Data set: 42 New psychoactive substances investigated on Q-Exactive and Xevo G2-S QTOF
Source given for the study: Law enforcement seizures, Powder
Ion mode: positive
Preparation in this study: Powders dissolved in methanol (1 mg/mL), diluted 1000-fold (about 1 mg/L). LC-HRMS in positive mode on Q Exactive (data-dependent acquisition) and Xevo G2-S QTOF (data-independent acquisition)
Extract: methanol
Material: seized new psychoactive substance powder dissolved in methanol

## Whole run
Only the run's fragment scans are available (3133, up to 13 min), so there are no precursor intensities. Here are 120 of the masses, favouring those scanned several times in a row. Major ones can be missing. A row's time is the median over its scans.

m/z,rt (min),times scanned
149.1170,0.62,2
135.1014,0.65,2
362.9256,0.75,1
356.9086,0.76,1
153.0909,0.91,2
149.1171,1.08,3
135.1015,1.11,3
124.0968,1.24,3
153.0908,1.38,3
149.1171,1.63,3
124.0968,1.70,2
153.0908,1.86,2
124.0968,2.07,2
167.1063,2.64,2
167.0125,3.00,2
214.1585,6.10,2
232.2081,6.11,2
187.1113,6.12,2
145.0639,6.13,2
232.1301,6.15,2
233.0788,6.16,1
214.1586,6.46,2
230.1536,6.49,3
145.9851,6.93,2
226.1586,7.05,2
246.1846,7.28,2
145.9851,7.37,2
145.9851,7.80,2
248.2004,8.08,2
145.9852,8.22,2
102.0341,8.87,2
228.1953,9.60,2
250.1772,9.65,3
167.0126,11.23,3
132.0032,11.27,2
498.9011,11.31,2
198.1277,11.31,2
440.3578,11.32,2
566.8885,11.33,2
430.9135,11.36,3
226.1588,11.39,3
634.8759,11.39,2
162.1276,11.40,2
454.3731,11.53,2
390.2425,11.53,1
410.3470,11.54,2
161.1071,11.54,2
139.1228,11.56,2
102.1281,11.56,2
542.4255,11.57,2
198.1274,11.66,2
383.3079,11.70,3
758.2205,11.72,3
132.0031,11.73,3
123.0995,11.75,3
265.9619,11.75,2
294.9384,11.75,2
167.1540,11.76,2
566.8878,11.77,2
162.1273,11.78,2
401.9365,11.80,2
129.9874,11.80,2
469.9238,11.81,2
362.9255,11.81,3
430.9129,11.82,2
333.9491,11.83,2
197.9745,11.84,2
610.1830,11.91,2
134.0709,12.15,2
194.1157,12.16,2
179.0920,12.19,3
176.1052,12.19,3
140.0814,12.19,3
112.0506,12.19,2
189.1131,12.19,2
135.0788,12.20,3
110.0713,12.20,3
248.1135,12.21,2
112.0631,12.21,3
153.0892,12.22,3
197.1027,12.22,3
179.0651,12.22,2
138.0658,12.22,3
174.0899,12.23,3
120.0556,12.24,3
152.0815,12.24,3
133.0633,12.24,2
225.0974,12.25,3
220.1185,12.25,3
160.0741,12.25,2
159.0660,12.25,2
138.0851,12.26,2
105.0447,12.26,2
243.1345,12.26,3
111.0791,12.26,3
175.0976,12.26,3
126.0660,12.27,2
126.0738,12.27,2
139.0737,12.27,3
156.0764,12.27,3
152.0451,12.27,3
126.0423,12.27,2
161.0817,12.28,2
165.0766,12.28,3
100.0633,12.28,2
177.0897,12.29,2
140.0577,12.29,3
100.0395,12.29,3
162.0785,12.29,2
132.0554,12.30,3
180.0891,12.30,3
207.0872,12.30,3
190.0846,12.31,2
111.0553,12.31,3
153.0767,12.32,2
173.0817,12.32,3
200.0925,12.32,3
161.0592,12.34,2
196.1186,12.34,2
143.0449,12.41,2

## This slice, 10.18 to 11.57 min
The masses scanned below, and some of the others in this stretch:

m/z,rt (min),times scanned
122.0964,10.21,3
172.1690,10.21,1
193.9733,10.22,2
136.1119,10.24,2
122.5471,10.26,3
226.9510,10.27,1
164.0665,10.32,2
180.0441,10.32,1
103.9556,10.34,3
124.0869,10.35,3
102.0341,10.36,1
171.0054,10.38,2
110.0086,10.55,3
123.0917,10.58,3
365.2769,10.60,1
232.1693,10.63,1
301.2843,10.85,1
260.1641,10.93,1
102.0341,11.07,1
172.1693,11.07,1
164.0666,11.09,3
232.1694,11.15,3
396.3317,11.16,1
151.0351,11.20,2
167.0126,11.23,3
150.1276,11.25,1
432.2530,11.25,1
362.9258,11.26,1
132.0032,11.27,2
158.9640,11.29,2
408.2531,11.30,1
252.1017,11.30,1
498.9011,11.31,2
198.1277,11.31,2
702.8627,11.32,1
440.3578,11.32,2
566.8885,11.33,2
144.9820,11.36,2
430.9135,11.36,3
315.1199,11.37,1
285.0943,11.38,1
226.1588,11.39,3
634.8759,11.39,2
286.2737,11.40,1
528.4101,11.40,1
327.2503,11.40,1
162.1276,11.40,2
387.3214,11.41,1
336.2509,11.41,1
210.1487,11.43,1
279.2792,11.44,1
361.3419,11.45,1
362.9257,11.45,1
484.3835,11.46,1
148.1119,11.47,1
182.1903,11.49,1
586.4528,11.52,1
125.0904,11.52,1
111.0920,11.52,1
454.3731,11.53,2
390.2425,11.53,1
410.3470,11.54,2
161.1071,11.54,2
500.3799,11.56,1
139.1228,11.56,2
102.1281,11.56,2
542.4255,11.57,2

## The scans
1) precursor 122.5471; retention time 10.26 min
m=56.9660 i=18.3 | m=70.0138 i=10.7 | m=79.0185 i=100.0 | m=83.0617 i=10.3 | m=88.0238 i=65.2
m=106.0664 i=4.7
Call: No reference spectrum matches. No formula scored well.

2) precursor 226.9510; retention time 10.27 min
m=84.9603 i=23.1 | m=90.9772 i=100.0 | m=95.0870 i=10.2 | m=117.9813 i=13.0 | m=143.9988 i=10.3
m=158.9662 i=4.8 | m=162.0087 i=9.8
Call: Likely salt cluster ion.

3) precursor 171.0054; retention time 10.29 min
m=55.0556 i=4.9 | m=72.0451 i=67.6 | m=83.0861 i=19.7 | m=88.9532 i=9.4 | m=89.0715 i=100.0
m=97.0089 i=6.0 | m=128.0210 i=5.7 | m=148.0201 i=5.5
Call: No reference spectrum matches. No formula scored well.

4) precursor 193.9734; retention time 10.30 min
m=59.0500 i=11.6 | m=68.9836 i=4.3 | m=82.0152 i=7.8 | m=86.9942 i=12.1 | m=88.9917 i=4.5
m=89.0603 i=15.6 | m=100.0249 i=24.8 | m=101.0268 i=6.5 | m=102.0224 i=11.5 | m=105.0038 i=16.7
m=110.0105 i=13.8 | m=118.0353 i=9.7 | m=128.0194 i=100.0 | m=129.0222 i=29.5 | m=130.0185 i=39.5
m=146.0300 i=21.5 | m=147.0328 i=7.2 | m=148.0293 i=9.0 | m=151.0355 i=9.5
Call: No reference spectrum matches. No formula scored well.

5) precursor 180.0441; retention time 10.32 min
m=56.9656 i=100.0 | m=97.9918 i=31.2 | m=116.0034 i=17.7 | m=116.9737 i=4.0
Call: Reads as calcium adduct ion (CaC6H10N3O+).

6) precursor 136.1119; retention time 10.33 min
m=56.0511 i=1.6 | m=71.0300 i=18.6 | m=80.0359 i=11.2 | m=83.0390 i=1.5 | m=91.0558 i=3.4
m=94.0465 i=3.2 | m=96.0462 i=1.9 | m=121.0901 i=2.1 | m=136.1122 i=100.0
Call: The ion is C9H14N+.

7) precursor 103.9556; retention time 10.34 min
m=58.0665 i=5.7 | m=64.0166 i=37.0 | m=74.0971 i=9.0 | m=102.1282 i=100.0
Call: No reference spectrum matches. No formula scored well.

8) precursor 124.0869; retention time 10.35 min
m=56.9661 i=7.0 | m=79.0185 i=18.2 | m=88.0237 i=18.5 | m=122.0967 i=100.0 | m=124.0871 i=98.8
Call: Ion formula probably C6H10N3+.

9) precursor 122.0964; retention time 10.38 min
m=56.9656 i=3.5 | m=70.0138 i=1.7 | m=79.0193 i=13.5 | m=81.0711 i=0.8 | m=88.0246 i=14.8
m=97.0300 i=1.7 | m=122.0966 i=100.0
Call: Ion formula probably C8H12N+. This scan alone may not settle the call.

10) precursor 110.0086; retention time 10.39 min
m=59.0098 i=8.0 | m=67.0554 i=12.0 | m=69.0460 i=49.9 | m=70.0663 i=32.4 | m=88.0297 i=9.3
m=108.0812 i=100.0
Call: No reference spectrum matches. No formula scored well.

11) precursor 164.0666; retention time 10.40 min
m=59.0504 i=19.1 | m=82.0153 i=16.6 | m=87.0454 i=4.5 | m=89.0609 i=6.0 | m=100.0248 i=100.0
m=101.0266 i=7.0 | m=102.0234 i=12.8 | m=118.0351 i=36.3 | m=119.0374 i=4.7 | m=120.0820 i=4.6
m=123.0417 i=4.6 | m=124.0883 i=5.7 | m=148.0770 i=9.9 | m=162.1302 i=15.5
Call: Reads as magnesium adduct ion (MgC6H10N3O+). This scan alone may not settle the call.

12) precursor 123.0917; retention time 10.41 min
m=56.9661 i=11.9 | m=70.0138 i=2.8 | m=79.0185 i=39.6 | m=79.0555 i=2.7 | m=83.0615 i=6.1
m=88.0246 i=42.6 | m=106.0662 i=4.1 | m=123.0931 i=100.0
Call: Ion formula probably C7H11N2+. This spectrum alone may not be enough to confirm it.

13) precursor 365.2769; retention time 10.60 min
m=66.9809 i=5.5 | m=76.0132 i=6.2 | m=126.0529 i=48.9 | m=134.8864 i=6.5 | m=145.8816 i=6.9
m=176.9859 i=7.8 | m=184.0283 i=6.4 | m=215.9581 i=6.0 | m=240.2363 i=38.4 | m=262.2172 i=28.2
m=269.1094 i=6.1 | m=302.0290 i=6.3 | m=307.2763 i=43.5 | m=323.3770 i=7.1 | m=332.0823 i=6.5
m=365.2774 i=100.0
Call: Tentatively Lauramidopropyl betaine, CCCCCCCCCCCC(=O)NCCC[N+](C)(C)CC(=O)[O-] or a related isomer (C19H38N2O3, [M+Na]+). Another ion of the same compound would help confirm this.
Peak formulas, by exact mass: 126.0529: C4H9NNaO2+; 307.2763: C19H35N2O+; 365.2774: C19H38N2NaO3+ (precursor)

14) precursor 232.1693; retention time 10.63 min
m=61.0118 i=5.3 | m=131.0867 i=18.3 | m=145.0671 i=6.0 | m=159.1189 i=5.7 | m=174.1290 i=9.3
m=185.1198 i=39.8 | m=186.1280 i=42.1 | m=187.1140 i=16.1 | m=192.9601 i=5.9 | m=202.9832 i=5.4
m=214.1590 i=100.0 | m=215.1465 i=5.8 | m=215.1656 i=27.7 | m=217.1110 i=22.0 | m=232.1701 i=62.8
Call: Likely Indanyl-N-ethylbuphedrone, CCNC(CC)C(=O)c1ccc2c(c1)CCC2 (C15H21NO, [M+H]+).
Structure candidates for C15H21NO [M+H]+, most likely first: 0.71 Indanyl-N-ethylbuphedrone, CCNC(CC)C(=O)c1ccc2c(c1)CCC2; 0.29 not listed
Peak formulas, by exact mass: 131.0867: C10H11+; 159.1189: C12H15+ (loss of C3H7NO); 174.1290: C12H16N+ (loss of C3H6O); 186.1280: C13H16N+ (loss of C2H6O); 187.1140: C13H15O+ (loss of C2H7N); 214.1590: C15H20N+ (loss of H2O); 232.1701: C15H22NO+ (precursor)

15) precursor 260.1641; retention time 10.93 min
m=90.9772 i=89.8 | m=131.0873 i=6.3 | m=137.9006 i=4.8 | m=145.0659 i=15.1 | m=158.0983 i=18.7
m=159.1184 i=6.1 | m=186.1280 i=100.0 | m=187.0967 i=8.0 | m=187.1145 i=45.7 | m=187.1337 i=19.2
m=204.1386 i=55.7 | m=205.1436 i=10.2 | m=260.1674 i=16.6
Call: Ion C16H22NO2+, likely [M+H]+ of C16H21NO2; structure open.
Structure candidates for C16H21NO2 [M+H]+, most likely first: 0.15 Ramelteon, CCC(=O)NCCC1CCc2ccc3c(c21)CCO3; 0.04 CCC(=O)OCCC=CC=CC1=NC(C)C=CC=C1; 0.81 not listed
Peak formulas, by exact mass: 131.0873: C10H11+; 145.0659: C10H9O+; 158.0983: C11H12N+; 159.1184: C12H15+; 186.1280: C13H16N+ (loss of C3H6O2); 204.1386: C13H18NO+ (loss of C3H4O); 260.1674: C16H22NO2+ (precursor)

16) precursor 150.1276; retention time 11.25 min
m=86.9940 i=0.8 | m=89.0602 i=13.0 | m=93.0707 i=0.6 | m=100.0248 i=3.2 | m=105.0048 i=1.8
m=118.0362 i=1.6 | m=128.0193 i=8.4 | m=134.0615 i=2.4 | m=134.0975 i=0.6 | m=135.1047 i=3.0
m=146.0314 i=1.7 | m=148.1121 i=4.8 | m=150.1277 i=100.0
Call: The ion is C10H16N+.

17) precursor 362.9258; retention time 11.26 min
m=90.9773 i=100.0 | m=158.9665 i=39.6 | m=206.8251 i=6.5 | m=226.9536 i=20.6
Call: Likely salt cluster ion.

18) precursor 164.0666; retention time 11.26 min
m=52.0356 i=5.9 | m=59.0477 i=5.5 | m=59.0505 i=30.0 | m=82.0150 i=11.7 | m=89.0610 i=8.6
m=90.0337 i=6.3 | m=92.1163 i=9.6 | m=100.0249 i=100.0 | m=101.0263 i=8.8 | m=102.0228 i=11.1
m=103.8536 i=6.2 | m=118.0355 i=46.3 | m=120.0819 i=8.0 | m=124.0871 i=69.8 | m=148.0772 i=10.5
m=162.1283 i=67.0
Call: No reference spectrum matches. No formula scored well.

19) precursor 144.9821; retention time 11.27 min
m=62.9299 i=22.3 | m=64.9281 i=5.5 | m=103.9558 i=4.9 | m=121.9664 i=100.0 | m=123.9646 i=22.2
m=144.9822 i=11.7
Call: Likely inorganic or metal-containing ion.

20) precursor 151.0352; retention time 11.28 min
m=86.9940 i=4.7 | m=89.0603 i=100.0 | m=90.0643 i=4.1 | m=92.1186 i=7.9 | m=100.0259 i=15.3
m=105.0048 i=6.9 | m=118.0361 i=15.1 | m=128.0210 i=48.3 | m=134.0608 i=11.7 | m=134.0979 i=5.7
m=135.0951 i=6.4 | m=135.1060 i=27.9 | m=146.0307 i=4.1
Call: Reads as magnesium adduct ion (MgC5H7N2O2+). This scan alone may not settle the call.

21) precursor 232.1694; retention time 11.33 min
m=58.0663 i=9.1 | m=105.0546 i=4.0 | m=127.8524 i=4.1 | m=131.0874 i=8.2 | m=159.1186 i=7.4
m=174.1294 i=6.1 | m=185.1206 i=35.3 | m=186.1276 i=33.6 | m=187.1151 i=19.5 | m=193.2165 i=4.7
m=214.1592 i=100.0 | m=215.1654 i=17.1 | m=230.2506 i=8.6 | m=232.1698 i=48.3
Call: Likely Indanyl-N-ethylbuphedrone, CCNC(CC)C(=O)c1ccc2c(c1)CCC2 (C15H21NO, [M+H]+).
Structure candidates for C15H21NO [M+H]+, most likely first: 0.71 Indanyl-N-ethylbuphedrone, CCNC(CC)C(=O)c1ccc2c(c1)CCC2; 0.29 not listed
Peak formulas, by exact mass: 58.0663: C3H8N+; 131.0874: C10H11+; 159.1186: C12H15+ (loss of C3H7NO); 174.1294: C12H16N+ (loss of C3H6O); 186.1276: C13H16N+ (loss of C2H6O); 214.1592: C15H20N+ (loss of H2O); 232.1698: C15H22NO+ (precursor)

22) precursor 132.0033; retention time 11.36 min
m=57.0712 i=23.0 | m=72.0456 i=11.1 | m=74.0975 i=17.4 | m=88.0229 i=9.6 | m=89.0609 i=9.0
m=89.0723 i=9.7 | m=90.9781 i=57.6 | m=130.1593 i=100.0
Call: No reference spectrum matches. No formula scored well.

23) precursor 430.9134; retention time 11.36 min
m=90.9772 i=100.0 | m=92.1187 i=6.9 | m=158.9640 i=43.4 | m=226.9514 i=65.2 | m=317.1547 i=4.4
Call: Likely salt cluster ion.

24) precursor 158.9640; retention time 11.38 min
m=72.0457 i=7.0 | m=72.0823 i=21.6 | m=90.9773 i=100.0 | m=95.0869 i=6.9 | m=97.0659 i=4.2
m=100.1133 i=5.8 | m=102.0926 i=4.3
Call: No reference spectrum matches. No formula scored well.

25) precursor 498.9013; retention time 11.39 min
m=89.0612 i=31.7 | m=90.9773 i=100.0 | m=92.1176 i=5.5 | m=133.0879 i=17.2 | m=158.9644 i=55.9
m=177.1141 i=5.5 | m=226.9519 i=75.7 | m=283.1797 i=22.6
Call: Likely salt cluster ion.

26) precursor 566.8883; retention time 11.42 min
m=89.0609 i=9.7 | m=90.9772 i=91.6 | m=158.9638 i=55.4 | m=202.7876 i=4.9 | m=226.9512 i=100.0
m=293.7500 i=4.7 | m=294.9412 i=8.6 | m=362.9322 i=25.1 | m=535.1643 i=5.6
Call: Likely salt cluster ion.

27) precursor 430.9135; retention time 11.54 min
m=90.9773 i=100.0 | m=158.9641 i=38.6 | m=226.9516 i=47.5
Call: Likely salt cluster ion.

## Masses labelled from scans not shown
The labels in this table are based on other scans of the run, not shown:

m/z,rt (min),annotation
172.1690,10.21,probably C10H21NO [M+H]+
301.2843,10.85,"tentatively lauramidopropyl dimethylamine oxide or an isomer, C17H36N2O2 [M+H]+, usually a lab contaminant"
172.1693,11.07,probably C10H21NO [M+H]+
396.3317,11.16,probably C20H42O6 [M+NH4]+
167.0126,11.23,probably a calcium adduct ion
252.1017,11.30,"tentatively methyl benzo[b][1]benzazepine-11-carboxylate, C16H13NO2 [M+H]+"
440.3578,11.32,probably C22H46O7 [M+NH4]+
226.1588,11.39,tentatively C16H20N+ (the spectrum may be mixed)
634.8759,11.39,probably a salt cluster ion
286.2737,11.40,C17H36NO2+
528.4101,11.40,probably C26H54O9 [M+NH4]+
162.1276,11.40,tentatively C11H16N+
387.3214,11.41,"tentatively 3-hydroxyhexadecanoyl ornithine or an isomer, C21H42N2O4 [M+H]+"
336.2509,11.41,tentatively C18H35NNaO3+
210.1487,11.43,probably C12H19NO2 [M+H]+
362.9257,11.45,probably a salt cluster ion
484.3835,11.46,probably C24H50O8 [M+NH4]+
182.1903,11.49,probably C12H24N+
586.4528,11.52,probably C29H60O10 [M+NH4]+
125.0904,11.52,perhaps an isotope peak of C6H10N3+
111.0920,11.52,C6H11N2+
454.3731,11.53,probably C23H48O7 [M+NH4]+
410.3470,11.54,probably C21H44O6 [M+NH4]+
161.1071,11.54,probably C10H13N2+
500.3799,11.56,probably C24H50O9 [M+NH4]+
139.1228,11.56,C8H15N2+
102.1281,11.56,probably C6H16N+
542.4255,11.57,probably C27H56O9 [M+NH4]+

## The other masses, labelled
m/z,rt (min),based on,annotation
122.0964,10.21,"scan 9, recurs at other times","tentatively C8H12N+ (perhaps background, or a peak's tail)"
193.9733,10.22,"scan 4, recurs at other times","unknown (perhaps background, or a peak's tail)"
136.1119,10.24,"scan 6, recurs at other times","probably C9H14N+ (perhaps background, or a peak's tail)"
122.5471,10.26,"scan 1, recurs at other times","unknown (perhaps background, or a peak's tail)"
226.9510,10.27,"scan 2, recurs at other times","probably a salt cluster ion (perhaps background, or a peak's tail)"
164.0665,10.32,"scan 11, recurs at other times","probably a magnesium adduct ion (perhaps background, or a peak's tail)"
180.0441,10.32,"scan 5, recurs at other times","probably a calcium adduct ion (perhaps background, or a peak's tail)"
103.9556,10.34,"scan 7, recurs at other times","unknown (perhaps background, or a peak's tail)"
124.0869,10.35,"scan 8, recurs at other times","tentatively C6H10N3+ (perhaps background, or a peak's tail)"
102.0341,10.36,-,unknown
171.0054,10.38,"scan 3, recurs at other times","unknown (perhaps background, or a peak's tail)"
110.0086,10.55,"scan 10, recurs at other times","unknown (perhaps background, or a peak's tail)"
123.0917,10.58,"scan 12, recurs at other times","tentatively C7H11N2+ (perhaps background, or a peak's tail)"
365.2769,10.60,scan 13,"tentatively Lauramidopropyl betaine or an isomer, C19H38N2O3 [M+Na]+, usually a lab contaminant"
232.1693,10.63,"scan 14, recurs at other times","likely Indanyl-N-ethylbuphedrone, C15H21NO [M+H]+ (perhaps background, or a peak's tail)"
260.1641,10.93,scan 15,probably C16H21NO2 [M+H]+
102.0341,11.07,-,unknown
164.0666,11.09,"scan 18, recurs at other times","unknown (perhaps background, or a peak's tail)"
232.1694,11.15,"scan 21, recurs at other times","likely Indanyl-N-ethylbuphedrone, C15H21NO [M+H]+ (perhaps background, or a peak's tail)"
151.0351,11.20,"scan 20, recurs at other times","probably a magnesium adduct ion (perhaps background, or a peak's tail)"
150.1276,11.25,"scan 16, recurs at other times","probably C10H16N+ (perhaps background, or a peak's tail)"
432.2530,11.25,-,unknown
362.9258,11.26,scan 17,probably a salt cluster ion
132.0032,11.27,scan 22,unknown
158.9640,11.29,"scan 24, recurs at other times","unknown (perhaps background, or a peak's tail)"
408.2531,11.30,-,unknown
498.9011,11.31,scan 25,probably a salt cluster ion
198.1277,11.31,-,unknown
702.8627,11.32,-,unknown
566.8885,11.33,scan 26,probably a salt cluster ion
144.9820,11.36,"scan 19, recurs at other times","probably an inorganic or metal-containing ion (perhaps background, or a peak's tail)"
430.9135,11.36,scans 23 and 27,probably a salt cluster ion
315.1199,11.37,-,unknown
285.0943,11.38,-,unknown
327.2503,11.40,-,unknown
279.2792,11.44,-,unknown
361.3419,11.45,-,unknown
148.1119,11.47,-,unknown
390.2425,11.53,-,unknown